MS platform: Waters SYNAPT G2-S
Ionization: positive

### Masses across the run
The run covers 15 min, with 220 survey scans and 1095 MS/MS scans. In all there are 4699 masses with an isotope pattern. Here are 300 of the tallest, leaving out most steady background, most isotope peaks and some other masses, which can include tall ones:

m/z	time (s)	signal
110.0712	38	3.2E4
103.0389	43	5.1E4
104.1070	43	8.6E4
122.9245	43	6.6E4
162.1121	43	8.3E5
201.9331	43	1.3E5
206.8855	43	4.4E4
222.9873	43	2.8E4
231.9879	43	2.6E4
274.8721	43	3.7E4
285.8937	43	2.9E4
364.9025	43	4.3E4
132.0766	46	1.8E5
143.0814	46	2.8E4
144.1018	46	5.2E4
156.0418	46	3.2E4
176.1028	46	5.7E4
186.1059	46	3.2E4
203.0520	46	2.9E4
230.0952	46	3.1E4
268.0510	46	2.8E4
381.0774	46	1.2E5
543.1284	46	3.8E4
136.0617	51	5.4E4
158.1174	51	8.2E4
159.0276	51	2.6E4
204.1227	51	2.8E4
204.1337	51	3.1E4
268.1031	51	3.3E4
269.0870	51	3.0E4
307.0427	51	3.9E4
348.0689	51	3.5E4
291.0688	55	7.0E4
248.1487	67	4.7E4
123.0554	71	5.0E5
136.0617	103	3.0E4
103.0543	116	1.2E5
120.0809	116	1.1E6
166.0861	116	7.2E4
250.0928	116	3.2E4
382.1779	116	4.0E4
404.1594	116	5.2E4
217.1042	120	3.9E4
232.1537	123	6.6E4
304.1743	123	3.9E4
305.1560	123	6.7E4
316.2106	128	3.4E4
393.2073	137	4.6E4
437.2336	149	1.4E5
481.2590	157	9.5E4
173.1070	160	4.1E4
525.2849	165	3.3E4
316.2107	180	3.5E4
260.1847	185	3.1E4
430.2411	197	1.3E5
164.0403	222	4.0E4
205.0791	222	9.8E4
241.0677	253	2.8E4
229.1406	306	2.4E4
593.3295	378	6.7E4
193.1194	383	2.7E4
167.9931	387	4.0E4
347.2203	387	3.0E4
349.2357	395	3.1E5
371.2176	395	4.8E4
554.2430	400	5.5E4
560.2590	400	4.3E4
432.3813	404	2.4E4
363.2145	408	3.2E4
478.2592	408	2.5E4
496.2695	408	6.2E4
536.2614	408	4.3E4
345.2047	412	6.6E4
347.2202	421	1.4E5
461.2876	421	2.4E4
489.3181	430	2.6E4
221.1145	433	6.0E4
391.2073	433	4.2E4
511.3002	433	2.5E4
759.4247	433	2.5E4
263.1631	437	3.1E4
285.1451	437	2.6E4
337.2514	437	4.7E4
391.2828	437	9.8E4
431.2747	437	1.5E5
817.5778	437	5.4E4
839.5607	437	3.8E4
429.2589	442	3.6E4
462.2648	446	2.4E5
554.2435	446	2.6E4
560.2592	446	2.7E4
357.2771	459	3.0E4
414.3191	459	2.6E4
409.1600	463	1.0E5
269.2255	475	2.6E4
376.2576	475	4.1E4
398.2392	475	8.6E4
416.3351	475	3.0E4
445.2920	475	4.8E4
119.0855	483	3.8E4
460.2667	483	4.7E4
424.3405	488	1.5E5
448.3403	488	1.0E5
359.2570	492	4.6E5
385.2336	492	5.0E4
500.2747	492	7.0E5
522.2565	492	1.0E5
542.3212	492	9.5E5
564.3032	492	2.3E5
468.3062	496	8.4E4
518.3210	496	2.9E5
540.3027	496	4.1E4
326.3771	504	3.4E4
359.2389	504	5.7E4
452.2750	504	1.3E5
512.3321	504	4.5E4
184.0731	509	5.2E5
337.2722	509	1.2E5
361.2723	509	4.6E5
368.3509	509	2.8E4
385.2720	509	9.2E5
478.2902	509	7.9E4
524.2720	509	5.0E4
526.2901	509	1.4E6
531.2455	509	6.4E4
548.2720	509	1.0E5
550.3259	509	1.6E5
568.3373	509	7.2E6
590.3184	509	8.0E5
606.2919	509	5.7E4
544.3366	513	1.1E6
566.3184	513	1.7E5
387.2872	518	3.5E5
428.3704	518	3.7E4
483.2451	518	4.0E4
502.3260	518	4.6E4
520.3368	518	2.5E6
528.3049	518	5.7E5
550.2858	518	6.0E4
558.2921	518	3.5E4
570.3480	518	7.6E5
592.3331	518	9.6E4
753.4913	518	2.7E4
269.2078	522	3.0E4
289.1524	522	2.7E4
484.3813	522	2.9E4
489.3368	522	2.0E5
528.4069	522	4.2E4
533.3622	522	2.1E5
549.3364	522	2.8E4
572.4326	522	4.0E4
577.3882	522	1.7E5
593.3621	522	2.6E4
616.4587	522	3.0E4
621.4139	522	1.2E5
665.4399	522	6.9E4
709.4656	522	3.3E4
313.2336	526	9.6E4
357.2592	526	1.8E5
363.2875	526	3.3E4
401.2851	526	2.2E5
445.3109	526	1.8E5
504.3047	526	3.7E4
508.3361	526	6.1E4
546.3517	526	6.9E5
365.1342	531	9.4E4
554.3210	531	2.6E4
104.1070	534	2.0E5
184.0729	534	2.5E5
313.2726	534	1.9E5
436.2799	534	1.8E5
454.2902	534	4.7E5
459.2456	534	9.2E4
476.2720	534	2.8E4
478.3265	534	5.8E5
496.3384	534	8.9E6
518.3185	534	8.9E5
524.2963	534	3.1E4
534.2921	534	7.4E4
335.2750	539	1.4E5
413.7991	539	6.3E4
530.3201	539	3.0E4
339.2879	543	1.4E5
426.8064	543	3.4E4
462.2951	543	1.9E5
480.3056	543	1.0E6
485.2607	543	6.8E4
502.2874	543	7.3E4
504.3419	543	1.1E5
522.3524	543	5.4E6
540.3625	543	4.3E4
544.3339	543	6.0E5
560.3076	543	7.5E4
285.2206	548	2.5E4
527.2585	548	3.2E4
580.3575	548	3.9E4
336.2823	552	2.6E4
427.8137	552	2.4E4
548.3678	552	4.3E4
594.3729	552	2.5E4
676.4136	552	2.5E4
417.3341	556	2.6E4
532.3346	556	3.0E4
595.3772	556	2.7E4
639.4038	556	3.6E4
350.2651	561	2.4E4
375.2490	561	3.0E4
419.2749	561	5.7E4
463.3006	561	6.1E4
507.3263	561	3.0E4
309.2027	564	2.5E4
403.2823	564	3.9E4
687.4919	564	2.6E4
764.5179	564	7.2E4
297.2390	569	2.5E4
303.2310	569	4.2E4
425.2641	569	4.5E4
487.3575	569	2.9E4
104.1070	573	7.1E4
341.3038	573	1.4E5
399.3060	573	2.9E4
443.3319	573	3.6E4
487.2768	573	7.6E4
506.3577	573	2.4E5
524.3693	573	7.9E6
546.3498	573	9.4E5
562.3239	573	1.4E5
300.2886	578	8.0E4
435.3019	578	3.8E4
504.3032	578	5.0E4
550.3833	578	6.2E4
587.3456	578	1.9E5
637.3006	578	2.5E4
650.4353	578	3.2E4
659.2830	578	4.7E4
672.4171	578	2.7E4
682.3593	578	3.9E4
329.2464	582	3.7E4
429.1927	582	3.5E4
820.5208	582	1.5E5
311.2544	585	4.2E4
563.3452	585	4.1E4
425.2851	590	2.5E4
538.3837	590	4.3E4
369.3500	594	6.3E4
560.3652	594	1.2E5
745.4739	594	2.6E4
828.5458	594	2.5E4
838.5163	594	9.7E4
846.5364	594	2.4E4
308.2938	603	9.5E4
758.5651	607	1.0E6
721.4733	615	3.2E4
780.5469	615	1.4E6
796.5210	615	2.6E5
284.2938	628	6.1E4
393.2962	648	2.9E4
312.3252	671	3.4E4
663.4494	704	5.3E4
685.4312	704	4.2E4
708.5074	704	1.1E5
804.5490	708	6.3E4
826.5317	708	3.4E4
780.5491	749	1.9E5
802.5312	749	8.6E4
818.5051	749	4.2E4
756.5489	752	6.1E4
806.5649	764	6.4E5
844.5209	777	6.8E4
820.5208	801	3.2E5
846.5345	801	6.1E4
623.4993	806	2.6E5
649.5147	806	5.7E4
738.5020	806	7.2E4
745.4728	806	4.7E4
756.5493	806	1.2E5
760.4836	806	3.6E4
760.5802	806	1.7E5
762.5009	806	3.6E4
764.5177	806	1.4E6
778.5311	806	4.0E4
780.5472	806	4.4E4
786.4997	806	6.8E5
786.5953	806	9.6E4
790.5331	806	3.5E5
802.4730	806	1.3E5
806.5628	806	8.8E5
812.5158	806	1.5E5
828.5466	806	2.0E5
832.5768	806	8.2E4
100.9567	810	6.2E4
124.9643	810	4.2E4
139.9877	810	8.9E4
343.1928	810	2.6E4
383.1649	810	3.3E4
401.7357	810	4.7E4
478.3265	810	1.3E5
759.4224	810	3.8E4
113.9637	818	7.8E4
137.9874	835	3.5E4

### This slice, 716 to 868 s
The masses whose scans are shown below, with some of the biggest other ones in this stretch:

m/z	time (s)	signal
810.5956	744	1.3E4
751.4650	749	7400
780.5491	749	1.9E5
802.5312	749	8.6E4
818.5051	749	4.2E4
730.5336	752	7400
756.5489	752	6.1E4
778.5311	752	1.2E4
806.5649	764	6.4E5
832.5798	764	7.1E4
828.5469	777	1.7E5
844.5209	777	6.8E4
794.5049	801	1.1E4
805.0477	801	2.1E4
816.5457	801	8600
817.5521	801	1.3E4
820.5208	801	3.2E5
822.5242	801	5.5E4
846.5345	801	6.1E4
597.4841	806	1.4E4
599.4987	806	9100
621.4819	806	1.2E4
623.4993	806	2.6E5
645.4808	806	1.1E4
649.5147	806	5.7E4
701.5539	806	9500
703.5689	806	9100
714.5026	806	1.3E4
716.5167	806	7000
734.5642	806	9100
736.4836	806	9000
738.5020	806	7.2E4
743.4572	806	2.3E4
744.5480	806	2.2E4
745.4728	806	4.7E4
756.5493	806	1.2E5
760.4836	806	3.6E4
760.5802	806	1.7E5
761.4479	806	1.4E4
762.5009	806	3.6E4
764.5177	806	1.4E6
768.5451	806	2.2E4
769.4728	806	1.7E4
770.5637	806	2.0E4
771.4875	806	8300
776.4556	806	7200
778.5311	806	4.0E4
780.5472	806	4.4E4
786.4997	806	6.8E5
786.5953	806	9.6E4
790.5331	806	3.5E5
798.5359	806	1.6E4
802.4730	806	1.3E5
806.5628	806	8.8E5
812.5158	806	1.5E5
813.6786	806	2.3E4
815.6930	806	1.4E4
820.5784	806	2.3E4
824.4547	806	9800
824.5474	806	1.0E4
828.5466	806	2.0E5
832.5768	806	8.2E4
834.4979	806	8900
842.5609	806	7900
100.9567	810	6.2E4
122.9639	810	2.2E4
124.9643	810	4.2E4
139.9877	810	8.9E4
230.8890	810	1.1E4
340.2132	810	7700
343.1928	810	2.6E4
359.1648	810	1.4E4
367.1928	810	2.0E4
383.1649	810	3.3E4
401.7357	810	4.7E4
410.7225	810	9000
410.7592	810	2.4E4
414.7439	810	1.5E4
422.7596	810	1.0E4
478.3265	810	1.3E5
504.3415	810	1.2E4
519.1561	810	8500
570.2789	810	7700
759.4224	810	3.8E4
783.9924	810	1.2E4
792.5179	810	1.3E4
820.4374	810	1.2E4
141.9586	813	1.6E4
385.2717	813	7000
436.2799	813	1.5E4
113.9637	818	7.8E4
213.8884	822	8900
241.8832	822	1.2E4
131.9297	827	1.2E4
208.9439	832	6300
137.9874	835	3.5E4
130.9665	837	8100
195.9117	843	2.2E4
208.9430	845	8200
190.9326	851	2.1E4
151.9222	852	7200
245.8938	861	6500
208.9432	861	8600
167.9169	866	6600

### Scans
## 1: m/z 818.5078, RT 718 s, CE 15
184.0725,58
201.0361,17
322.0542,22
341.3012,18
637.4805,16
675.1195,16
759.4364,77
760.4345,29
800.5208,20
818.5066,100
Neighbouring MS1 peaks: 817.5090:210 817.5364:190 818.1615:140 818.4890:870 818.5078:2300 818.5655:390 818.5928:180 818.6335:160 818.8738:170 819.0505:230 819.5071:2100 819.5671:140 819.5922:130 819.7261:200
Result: Precursor loses C3H9N to 759.4364. The spectrum may be mixed.

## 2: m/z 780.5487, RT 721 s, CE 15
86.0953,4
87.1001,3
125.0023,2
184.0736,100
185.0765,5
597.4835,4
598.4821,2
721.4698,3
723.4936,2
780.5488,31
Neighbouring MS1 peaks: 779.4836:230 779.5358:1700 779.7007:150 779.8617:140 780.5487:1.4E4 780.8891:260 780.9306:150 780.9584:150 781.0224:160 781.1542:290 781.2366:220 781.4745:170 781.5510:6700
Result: phosphatidylcholine; PC 36:5; C44H78NO8P; [M+H]+.
Assigned peaks:
780.5488 precursor
597.4835 C32H70O7P+
184.0736 C5H15NO4P+

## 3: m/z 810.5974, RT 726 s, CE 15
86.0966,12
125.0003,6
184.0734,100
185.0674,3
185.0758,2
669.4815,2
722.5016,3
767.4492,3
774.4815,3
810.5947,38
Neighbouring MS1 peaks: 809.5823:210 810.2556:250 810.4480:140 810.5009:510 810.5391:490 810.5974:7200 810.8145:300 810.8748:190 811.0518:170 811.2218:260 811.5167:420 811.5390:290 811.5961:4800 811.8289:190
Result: phosphatidylcholine; PC 38:4; C46H84NO8P; [M+H]+. Sum composition; the individual chains are not resolved.
Assigned peaks:
810.5947 precursor
184.0734 C5H15NO4P+
125.0003 C2H6O4P+
86.0966 C5H12N+

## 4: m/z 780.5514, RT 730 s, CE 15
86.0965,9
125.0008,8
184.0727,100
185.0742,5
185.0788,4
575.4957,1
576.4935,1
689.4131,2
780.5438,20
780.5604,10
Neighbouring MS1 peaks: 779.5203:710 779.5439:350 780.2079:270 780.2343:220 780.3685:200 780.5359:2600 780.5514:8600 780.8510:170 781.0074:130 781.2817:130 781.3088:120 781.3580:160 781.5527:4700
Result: Lipid: PC 36:5 (C44H78NO8P, [M+H]+). Sum composition; the individual chains are not resolved.
Assigned peaks:
780.5604 precursor
184.0727 C5H15NO4P+
125.0008 C2H6O4P+
86.0965 C5H12N+

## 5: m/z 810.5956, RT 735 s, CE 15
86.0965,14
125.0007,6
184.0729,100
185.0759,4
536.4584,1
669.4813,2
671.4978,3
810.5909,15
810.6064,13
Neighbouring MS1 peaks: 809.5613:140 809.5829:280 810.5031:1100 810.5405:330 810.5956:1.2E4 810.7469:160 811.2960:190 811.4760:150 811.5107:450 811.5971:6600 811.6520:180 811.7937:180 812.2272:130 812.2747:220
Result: Fragments are those of a phosphatidylcholine. Mass fits PC 38:4, C46H84NO8P, as [M+H]+.
Assigned peaks:
810.6064 precursor
810.5909 precursor
184.0729 C5H15NO4P+
125.0007 C2H6O4P+
86.0965 C5H12N+

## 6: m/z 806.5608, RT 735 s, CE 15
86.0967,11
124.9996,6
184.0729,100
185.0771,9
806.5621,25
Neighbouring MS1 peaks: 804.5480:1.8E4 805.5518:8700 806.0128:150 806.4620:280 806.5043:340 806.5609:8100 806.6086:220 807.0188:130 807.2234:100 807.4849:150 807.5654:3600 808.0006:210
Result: [M+H]+ of PC 38:6, C46H80NO8P. Estimated probability 0.97.
Assigned peaks:
806.5621 precursor
184.0729 C5H15NO4P+
124.9996 C2H6O4P+
86.0967 C5H12N+

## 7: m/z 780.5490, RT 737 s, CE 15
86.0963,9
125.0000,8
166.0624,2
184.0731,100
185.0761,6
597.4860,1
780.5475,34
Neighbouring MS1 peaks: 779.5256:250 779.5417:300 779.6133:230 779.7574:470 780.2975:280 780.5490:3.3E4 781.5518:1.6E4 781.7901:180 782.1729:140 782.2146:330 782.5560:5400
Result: [M+H]+ of PC 36:5, C44H78NO8P (rule-based lipid annotation).
Assigned peaks:
780.5475 precursor
184.0731 C5H15NO4P+
125.0000 C2H6O4P+
86.0963 C5H12N+

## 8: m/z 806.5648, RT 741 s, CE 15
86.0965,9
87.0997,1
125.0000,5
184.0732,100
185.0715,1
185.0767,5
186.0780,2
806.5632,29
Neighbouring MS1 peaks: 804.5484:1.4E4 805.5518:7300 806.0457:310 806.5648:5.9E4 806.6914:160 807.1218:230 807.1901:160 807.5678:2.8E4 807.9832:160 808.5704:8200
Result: [M+H]+ of PC 38:6, C46H80NO8P (rule-based lipid annotation).
Assigned peaks:
806.5632 precursor
184.0732 C5H15NO4P+
125.0000 C2H6O4P+
86.0965 C5H12N+

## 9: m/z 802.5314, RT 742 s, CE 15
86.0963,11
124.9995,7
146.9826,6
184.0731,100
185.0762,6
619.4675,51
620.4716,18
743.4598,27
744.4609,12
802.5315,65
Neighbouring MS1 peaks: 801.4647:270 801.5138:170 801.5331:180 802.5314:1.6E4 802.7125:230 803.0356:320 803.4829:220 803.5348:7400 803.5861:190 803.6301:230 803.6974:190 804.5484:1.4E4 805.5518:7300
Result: This mass peaks at the same time as that of scan 2, and together they fit one molecule, C44H78NO8P, as [M+H]+ there and [M+Na]+ here. So this ion is probably C44H78NNaO8P+.
Assigned peaks:
802.5315 precursor
743.4598 C41H69NaO8P+ (loss of C3H9N)
146.9826 C2H5NaO4P+
86.0963 C5H12N+

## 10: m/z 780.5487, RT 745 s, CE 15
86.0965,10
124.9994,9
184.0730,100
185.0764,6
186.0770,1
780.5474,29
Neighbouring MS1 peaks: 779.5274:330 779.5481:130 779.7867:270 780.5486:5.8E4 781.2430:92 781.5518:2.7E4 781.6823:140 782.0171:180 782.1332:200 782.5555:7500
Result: [M+H]+ of PC 36:5, C44H78NO8P (rule-based lipid annotation). Only the total of carbons and double bonds is known.
Assigned peaks:
780.5474 precursor
184.0730 C5H15NO4P+
124.9994 C2H6O4P+
86.0965 C5H12N+

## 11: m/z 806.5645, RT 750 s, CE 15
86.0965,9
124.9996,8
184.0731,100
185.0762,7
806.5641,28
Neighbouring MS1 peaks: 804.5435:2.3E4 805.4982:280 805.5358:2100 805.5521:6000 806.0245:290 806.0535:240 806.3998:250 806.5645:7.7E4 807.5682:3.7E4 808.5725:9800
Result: [M+H]+ of PC 38:6, C46H80NO8P. Estimated probability 0.97.
Assigned peaks:
806.5641 precursor
184.0731 C5H15NO4P+
124.9996 C2H6O4P+
86.0965 C5H12N+

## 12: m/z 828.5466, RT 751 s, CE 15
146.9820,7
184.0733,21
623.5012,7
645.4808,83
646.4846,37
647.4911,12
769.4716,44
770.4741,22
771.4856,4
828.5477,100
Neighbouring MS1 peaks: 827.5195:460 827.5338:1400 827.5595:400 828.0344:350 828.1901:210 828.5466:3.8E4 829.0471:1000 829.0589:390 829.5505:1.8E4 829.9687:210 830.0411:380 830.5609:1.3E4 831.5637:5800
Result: Composition C46H80NNaO8P+; not identified further. Estimated probability 0.98. Likely class: Glycerophospholipids.
Assigned peaks:
828.5477 precursor
146.9820 C2H5NaO4P+

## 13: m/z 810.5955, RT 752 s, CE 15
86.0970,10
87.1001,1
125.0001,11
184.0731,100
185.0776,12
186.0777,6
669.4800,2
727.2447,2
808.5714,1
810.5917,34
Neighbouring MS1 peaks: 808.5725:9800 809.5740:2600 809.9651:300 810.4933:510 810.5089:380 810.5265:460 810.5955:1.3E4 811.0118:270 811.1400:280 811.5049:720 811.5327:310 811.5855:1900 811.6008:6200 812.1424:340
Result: Fragments are those of a phosphatidylcholine. Mass fits PC 38:4, C46H84NO8P, as [M+H]+. Only the total of carbons and double bonds is known.
Assigned peaks:
810.5917 precursor
184.0731 C5H15NO4P+
125.0001 C2H6O4P+
86.0970 C5H12N+

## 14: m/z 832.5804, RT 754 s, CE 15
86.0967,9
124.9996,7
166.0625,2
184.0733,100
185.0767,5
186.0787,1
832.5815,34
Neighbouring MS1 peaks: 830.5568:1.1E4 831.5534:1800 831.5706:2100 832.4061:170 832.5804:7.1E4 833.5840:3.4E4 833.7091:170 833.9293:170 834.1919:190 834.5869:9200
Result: phosphatidylcholine; PC 40:7; C48H82NO8P; [M+H]+.
Assigned peaks:
832.5815 precursor
184.0733 C5H15NO4P+
124.9996 C2H6O4P+
86.0967 C5H12N+

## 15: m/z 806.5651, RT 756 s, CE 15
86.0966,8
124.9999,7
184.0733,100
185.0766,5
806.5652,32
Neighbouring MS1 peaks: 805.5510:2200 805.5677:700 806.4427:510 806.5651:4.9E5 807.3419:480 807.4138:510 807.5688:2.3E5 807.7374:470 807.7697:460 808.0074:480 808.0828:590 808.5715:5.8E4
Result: [M+H]+ of PC 38:6, C46H80NO8P. Estimated probability 0.97.
Assigned peaks:
806.5652 precursor
184.0733 C5H15NO4P+
124.9999 C2H6O4P+
86.0966 C5H12N+

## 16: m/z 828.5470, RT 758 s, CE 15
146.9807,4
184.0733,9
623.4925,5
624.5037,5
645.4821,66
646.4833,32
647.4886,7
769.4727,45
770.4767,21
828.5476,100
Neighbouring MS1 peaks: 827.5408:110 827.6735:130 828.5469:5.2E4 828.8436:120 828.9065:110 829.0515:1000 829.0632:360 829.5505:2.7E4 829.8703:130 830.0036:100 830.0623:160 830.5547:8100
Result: Composition C46H80NNaO8P+; not identified further. Estimated probability 0.98. Likely class: Glycerophospholipids.

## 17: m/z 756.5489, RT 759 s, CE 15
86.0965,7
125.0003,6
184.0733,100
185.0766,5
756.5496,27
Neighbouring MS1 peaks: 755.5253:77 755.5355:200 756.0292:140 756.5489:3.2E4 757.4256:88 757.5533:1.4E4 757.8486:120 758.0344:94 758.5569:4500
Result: Ion C42H79NO8P+, likely [M+H]+ of C42H78NO8P; structure open. Estimated probability 0.98. Likely class: Glycerophospholipids.
Assigned peaks:
756.5496 precursor
184.0733 C5H15NO4P+
125.0003 C2H6O4P+
86.0965 C5H12N+

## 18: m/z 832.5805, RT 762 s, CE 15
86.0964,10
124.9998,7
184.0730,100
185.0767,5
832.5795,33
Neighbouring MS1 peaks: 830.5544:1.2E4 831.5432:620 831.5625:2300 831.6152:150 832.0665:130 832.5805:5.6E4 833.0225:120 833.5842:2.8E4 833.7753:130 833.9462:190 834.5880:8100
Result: Ion C48H83NO8P+, likely [M+H]+ of C48H82NO8P; structure open. Estimated probability 0.99. Likely class: Glycerophospholipids.
Assigned peaks:
832.5795 precursor
184.0730 C5H15NO4P+
124.9998 C2H6O4P+
86.0964 C5H12N+

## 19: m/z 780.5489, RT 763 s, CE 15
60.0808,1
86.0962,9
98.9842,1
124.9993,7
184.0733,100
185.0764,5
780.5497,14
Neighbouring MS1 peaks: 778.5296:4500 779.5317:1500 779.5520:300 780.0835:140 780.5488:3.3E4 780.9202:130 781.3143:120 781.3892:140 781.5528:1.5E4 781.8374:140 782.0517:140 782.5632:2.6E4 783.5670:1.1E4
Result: Level 3: PC 36:5 | C44H78NO8P | [M+H]+.
Assigned peaks:
780.5497 precursor
184.0733 C5H15NO4P+
124.9993 C2H6O4P+
86.0962 C5H12N+

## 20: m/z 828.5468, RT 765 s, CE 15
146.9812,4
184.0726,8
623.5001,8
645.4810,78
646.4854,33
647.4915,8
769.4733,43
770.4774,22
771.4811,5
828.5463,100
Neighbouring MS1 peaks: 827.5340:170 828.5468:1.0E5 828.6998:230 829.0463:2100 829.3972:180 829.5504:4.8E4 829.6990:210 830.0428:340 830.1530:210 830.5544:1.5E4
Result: Composition C46H80NNaO8P+; not identified further. Estimated probability 0.98. Likely class: Glycerophospholipids.
Assigned peaks:
828.5463 precursor
770.4774 C42H70NNaO8P+ (loss of C4H10)
769.4733 C43H71NaO8P+ (loss of C3H9N)
146.9812 C2H5NaO4P+

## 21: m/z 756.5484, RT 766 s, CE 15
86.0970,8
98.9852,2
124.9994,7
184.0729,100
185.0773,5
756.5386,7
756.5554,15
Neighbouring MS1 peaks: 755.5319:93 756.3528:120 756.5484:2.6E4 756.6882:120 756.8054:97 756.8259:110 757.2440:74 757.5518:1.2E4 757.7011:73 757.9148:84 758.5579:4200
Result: [M+H]+ of PC 34:3, C42H78NO8P (rule-based lipid annotation).
Assigned peaks:
756.5554 precursor
184.0729 C5H15NO4P+
124.9994 C2H6O4P+
86.0970 C5H12N+

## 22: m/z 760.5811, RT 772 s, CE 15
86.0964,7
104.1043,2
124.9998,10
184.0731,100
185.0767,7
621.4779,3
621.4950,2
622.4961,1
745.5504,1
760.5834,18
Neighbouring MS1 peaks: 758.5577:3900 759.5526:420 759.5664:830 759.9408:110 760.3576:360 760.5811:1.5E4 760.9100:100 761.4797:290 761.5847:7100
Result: phosphatidylcholine; PC 34:1; C42H82NO8P; [M+H]+.
Assigned peaks:
760.5834 precursor
184.0731 C5H15NO4P+
124.9998 C2H6O4P+
86.0964 C5H12N+

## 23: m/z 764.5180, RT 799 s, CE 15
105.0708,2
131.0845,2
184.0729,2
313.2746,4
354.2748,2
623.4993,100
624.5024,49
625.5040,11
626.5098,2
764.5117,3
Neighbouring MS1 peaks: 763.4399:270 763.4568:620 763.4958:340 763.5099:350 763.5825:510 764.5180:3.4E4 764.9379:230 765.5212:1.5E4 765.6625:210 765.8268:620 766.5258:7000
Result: Level 3: PE 38:6 | C43H74NO8P | [M+H]+. Sum composition; the individual chains are not resolved.
Assigned peaks:
313.2746 C19H37O3+

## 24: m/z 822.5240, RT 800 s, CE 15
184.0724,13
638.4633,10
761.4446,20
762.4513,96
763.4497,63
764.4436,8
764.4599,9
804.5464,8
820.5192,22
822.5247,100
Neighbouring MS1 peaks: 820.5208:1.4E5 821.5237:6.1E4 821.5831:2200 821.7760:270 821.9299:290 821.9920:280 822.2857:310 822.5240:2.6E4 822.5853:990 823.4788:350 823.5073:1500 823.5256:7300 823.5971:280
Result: Ion formula probably C45H77NO10P+. This spectrum alone may not be enough to confirm it.

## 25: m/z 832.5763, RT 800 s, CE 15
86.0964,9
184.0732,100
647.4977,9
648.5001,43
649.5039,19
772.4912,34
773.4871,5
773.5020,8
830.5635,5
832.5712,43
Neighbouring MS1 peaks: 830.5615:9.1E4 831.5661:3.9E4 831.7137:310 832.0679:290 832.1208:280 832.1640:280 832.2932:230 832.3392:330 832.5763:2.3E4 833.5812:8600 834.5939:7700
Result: Ion C48H83NO8P+, likely [M+H]+ of C48H82NO8P; structure open. Estimated probability 0.92. Likely class: Glycerophospholipids. This scan alone may not settle the call.
Assigned peaks:
647.4977 C36H72O7P+
184.0732 C5H15NO4P+
86.0964 C5H12N+

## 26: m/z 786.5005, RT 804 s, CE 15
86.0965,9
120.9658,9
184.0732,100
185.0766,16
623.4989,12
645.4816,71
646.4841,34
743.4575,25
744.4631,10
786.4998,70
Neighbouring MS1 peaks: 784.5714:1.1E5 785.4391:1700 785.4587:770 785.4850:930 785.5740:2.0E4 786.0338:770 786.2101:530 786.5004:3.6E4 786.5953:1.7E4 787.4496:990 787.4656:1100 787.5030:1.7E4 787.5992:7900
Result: Comes out with scan 23, and together they fit one molecule, C43H74NO8P, as [M+H]+ there and [M+Na]+ here. The ion is then C43H74NNaO8P+.
Assigned peaks:
786.4998 precursor
86.0965 C5H12N+

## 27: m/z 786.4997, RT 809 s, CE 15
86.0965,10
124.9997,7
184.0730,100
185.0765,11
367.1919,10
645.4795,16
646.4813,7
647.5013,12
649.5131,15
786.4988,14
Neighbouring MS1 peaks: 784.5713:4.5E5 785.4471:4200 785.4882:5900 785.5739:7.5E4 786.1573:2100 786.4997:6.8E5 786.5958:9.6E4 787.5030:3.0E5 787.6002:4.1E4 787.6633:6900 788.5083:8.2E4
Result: Appears at about the same time as scan 23, and together they fit one molecule, C43H74NO8P, as [M+H]+ there and [M+Na]+ here. So this ion is probably C43H74NNaO8P+.
Assigned peaks:
786.4988 precursor
649.5131 C41H70NaO4+
367.1919 C23H27O4+
86.0965 C5H12N+

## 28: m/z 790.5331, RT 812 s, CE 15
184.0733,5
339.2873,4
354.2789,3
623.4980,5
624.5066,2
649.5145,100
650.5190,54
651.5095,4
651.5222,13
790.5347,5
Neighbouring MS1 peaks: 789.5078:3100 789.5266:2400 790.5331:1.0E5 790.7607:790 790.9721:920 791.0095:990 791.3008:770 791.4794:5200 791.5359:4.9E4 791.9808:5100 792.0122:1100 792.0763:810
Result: Lipid: PE 40:7 (C45H76NO8P, [M+H]+).

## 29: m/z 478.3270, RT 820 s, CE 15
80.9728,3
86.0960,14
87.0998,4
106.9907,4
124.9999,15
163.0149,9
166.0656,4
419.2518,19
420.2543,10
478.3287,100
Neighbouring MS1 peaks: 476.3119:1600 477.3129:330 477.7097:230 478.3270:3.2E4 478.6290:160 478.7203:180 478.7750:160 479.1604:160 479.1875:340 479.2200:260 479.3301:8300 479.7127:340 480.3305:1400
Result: Ion formula probably C24H49NO6P+. This scan alone may not settle the call.

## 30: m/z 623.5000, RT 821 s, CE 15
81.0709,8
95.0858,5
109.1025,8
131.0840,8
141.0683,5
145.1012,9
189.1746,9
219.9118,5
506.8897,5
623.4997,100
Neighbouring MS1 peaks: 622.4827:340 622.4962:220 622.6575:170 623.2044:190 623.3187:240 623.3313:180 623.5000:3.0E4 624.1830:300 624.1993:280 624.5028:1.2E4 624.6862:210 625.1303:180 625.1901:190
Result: No annotation.

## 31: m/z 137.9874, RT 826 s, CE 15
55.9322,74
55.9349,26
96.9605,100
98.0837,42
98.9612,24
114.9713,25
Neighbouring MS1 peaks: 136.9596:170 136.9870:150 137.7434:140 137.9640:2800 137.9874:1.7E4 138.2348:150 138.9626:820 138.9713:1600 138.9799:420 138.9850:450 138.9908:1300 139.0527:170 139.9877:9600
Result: Likely inorganic or metal-containing ion. Estimated probability 0.80.

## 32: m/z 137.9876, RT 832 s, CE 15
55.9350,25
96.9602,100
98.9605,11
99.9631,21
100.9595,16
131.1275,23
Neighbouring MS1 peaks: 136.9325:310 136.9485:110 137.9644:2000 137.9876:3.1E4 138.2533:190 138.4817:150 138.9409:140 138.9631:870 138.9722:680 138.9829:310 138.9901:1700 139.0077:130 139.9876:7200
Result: Likely inorganic or metal-containing ion. Estimated probability 0.80.

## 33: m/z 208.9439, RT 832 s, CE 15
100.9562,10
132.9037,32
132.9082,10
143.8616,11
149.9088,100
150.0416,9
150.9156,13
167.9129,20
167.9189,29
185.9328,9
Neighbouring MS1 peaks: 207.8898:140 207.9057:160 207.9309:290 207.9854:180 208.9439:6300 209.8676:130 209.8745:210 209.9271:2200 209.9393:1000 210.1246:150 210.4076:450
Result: Likely inorganic or metal-containing ion. This scan alone may not settle the call. Estimated probability 0.78.

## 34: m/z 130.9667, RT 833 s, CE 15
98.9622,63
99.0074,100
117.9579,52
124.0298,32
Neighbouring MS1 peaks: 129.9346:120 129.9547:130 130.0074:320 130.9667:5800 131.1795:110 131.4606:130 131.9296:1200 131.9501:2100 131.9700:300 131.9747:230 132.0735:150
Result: Likely inorganic or metal-containing ion. This scan alone may not settle the call. Estimated probability 0.78.

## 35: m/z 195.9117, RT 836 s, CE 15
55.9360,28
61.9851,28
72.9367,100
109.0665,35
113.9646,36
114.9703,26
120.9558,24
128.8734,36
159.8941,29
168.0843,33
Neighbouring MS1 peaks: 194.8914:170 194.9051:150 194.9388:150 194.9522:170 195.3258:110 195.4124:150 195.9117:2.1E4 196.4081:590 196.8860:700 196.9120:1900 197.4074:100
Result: Likely inorganic or metal-containing ion. This scan alone may not settle the call. Estimated probability 0.78.

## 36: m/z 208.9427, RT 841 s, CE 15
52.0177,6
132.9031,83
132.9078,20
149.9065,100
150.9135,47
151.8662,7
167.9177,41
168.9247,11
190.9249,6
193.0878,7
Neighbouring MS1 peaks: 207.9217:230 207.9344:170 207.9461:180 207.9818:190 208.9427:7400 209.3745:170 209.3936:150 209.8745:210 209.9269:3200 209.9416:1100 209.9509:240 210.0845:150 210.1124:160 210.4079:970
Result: Likely inorganic or metal-containing ion. Estimated probability 0.80.

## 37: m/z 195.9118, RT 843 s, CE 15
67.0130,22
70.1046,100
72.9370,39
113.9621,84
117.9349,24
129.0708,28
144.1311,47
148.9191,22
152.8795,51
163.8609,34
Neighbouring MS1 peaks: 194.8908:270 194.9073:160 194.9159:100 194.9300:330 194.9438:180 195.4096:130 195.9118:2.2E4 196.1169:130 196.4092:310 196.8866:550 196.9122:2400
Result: Likely inorganic or metal-containing ion. This scan alone may not settle the call. Estimated probability 0.78.

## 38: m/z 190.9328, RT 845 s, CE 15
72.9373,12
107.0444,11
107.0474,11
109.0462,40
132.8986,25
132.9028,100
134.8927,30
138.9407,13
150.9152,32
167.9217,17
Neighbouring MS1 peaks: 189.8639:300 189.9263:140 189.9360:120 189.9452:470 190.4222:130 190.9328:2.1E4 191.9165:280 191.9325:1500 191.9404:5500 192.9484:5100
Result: Likely inorganic or metal-containing ion. This scan alone may not settle the call. Estimated probability 0.77.

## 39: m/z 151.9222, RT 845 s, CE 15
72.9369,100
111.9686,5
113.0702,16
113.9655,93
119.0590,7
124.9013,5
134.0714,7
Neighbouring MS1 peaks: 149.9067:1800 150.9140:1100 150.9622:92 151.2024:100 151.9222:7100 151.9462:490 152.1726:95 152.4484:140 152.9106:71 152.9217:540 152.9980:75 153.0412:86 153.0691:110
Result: Likely inorganic or metal-containing ion. Estimated probability 0.80.

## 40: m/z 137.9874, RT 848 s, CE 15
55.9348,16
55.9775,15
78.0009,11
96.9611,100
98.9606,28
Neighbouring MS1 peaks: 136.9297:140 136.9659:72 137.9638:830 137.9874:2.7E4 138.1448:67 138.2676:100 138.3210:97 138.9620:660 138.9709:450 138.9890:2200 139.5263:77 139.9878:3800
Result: Likely inorganic or metal-containing ion. This scan alone may not settle the call. Estimated probability 0.78.

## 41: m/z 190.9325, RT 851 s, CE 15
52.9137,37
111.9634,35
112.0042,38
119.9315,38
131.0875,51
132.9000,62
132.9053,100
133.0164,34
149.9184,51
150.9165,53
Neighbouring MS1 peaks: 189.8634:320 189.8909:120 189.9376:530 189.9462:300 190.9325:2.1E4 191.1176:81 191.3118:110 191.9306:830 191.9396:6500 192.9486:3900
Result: Likely inorganic or metal-containing ion. This scan alone may not settle the call. Estimated probability 0.78.

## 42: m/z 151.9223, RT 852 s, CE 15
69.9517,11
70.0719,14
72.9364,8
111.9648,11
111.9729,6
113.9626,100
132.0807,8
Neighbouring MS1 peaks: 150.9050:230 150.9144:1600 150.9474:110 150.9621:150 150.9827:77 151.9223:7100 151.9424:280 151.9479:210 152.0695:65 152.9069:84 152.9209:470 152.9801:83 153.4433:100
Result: Likely inorganic or metal-containing ion. This scan alone may not settle the call. Estimated probability 0.78.

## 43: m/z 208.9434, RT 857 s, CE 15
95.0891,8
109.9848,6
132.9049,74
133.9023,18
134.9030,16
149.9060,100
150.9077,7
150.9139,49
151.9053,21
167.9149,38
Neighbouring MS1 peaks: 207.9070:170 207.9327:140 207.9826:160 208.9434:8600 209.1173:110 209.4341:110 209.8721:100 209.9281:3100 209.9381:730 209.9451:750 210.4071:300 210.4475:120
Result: Likely inorganic or metal-containing ion. Estimated probability 0.80.

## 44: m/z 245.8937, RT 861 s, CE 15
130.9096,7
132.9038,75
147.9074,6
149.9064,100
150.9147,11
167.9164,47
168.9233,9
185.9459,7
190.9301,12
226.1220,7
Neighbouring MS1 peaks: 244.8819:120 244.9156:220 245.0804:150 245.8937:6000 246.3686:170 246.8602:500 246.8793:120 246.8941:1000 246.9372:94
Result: Likely inorganic or metal-containing ion. Estimated probability 0.80.

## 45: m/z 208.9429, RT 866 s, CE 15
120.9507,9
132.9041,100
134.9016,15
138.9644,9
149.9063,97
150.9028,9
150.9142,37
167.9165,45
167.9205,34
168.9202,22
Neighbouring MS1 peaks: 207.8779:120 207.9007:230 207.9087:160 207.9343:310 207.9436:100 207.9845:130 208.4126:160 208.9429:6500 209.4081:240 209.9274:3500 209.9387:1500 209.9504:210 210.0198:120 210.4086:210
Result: Likely inorganic or metal-containing ion. Estimated probability 0.80.

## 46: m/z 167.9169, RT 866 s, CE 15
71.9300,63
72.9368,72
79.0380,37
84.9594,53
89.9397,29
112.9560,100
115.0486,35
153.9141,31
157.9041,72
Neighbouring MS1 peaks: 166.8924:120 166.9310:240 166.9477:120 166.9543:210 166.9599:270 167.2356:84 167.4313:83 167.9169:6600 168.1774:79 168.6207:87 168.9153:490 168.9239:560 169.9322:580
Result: Likely inorganic or metal-containing ion. This scan alone may not settle the call. Estimated probability 0.78.

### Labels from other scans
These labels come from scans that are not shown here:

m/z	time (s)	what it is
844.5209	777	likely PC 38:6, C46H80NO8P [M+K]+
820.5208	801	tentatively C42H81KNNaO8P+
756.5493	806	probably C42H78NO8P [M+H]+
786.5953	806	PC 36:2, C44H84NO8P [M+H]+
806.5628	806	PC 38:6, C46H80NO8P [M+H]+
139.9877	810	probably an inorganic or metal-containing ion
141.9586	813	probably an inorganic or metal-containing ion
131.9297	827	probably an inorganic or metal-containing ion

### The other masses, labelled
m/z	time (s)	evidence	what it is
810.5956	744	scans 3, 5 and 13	PC 38:4, C46H84NO8P [M+H]+
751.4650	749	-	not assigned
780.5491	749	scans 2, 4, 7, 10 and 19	PC 36:5, C44H78NO8P [M+H]+
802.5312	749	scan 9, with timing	probably [M+Na]+ of the molecule that gives 780.5491 (PC 36:5)
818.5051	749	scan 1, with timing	probably [M+K]+ of the molecule that gives 780.5491 (PC 36:5)
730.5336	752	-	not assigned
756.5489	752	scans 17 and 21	PC 34:3, C42H78NO8P [M+H]+
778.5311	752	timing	probably [M+Na]+ of the molecule that gives 756.5489 (PC 34:3)
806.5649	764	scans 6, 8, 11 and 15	PC 38:6, C46H80NO8P [M+H]+
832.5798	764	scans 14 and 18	PC 40:7, C48H82NO8P [M+H]+
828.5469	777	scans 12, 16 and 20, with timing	probably [M+Na]+ of the molecule that gives 844.5209 (likely PC 38:6)
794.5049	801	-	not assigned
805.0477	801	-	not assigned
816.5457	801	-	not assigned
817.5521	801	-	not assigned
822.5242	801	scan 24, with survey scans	probably an isotope peak of 820.5208, and not the ion that its scan alone suggests
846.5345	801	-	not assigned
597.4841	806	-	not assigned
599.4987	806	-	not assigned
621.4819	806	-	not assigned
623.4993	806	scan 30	not assigned
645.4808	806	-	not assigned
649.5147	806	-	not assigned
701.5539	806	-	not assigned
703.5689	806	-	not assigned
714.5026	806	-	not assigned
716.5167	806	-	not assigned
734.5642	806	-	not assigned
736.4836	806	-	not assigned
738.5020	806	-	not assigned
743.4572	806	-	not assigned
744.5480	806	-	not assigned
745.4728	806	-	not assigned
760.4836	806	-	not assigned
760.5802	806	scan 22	PC 34:1, C42H82NO8P [M+H]+
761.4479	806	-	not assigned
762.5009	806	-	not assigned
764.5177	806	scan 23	PE 38:6, C43H74NO8P [M+H]+
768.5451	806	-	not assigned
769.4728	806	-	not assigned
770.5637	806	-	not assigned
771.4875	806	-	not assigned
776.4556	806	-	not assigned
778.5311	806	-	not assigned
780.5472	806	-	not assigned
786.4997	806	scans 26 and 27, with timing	probably [M+Na]+ of the molecule that gives 764.5177 (PE 38:6)
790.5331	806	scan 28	PE 40:7, C45H76NO8P [M+H]+
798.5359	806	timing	probably [M+K]+ of the molecule that gives 760.5802 (PC 34:1)
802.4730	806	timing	probably [M+K]+ of the molecule that gives 764.5177 (PE 38:6)
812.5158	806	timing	probably [M+Na]+ of the molecule that gives 790.5331 (PE 40:7)
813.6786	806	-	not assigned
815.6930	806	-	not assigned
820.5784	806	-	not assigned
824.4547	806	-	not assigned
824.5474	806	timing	probably [M+K]+ of the molecule that gives 786.5953 (PC 36:2)
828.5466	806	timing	probably [M+Na]+ of the molecule that gives 806.5628 (PC 38:6)
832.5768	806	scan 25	probably C48H82NO8P [M+H]+
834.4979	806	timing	probably [M+2Na-H]+ of the molecule that gives 790.5331 (PE 40:7)
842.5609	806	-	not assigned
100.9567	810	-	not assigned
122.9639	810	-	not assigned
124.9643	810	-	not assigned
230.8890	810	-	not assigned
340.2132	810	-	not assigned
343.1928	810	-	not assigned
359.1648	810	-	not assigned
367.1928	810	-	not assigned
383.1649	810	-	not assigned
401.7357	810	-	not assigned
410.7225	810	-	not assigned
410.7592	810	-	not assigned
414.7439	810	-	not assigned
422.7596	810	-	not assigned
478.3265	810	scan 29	tentatively C24H49NO6P+
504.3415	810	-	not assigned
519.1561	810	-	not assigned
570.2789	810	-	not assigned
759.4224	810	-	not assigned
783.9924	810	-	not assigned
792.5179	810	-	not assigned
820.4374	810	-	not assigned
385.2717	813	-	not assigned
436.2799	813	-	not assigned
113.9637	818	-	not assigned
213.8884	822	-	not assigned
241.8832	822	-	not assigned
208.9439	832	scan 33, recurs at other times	probably an inorganic or metal-containing ion (perhaps background, or a peak's tail)
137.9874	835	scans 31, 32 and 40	probably an inorganic or metal-containing ion
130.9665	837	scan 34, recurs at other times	probably an inorganic or metal-containing ion (perhaps background, or a peak's tail)
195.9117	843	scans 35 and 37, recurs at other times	probably an inorganic or metal-containing ion (perhaps background, or a peak's tail)
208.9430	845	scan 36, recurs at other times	probably an inorganic or metal-containing ion (perhaps background, or a peak's tail)
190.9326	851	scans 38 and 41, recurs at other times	probably an inorganic or metal-containing ion (perhaps background, or a peak's tail)
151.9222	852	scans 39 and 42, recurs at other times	probably an inorganic or metal-containing ion (perhaps background, or a peak's tail)
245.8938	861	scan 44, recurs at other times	probably an inorganic or metal-containing ion (perhaps background, or a peak's tail)
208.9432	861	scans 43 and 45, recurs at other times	probably an inorganic or metal-containing ion (perhaps background, or a peak's tail)
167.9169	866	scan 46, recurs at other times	probably an inorganic or metal-containing ion (perhaps background, or a peak's tail)

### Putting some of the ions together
- At 749 s, 3 masses probably come from one molecule, PC 36:5 (C44H78NO8P): 780.5491 [M+H]+, 802.5312 [M+Na]+ and 818.5051 [M+K]+.
- At 752 s, 2 masses probably come from one molecule, PC 34:3 (C42H78NO8P): 756.5489 [M+H]+ and 778.5311 [M+Na]+.
- At 777 s, 2 masses probably come from one molecule, likely PC 38:6 (C46H80NO8P): 844.5209 [M+K]+ and 828.5469 [M+Na]+.
- At 806 s, 3 masses probably come from one molecule, PE 38:6 (C43H74NO8P): 764.5177 [M+H]+, 786.4997 [M+Na]+ and 802.4730 [M+K]+.
- At 806 s, 3 masses probably come from one molecule, PE 40:7 (C45H76NO8P): 790.5331 [M+H]+, 812.5158 [M+Na]+ and 834.4979 [M+2Na-H]+.
- At 806 s, 2 masses probably come from one molecule, PC 34:1 (C42H82NO8P): 760.5802 [M+H]+ and 798.5359 [M+K]+.
- At 806 s, 2 masses probably come from one molecule, PC 38:6 (C46H80NO8P): 806.5628 [M+H]+ and 828.5466 [M+Na]+.
- At 806 s, 2 masses probably come from one molecule, PC 36:2 (C44H84NO8P): 786.5953 [M+H]+ and 824.5474 [M+K]+.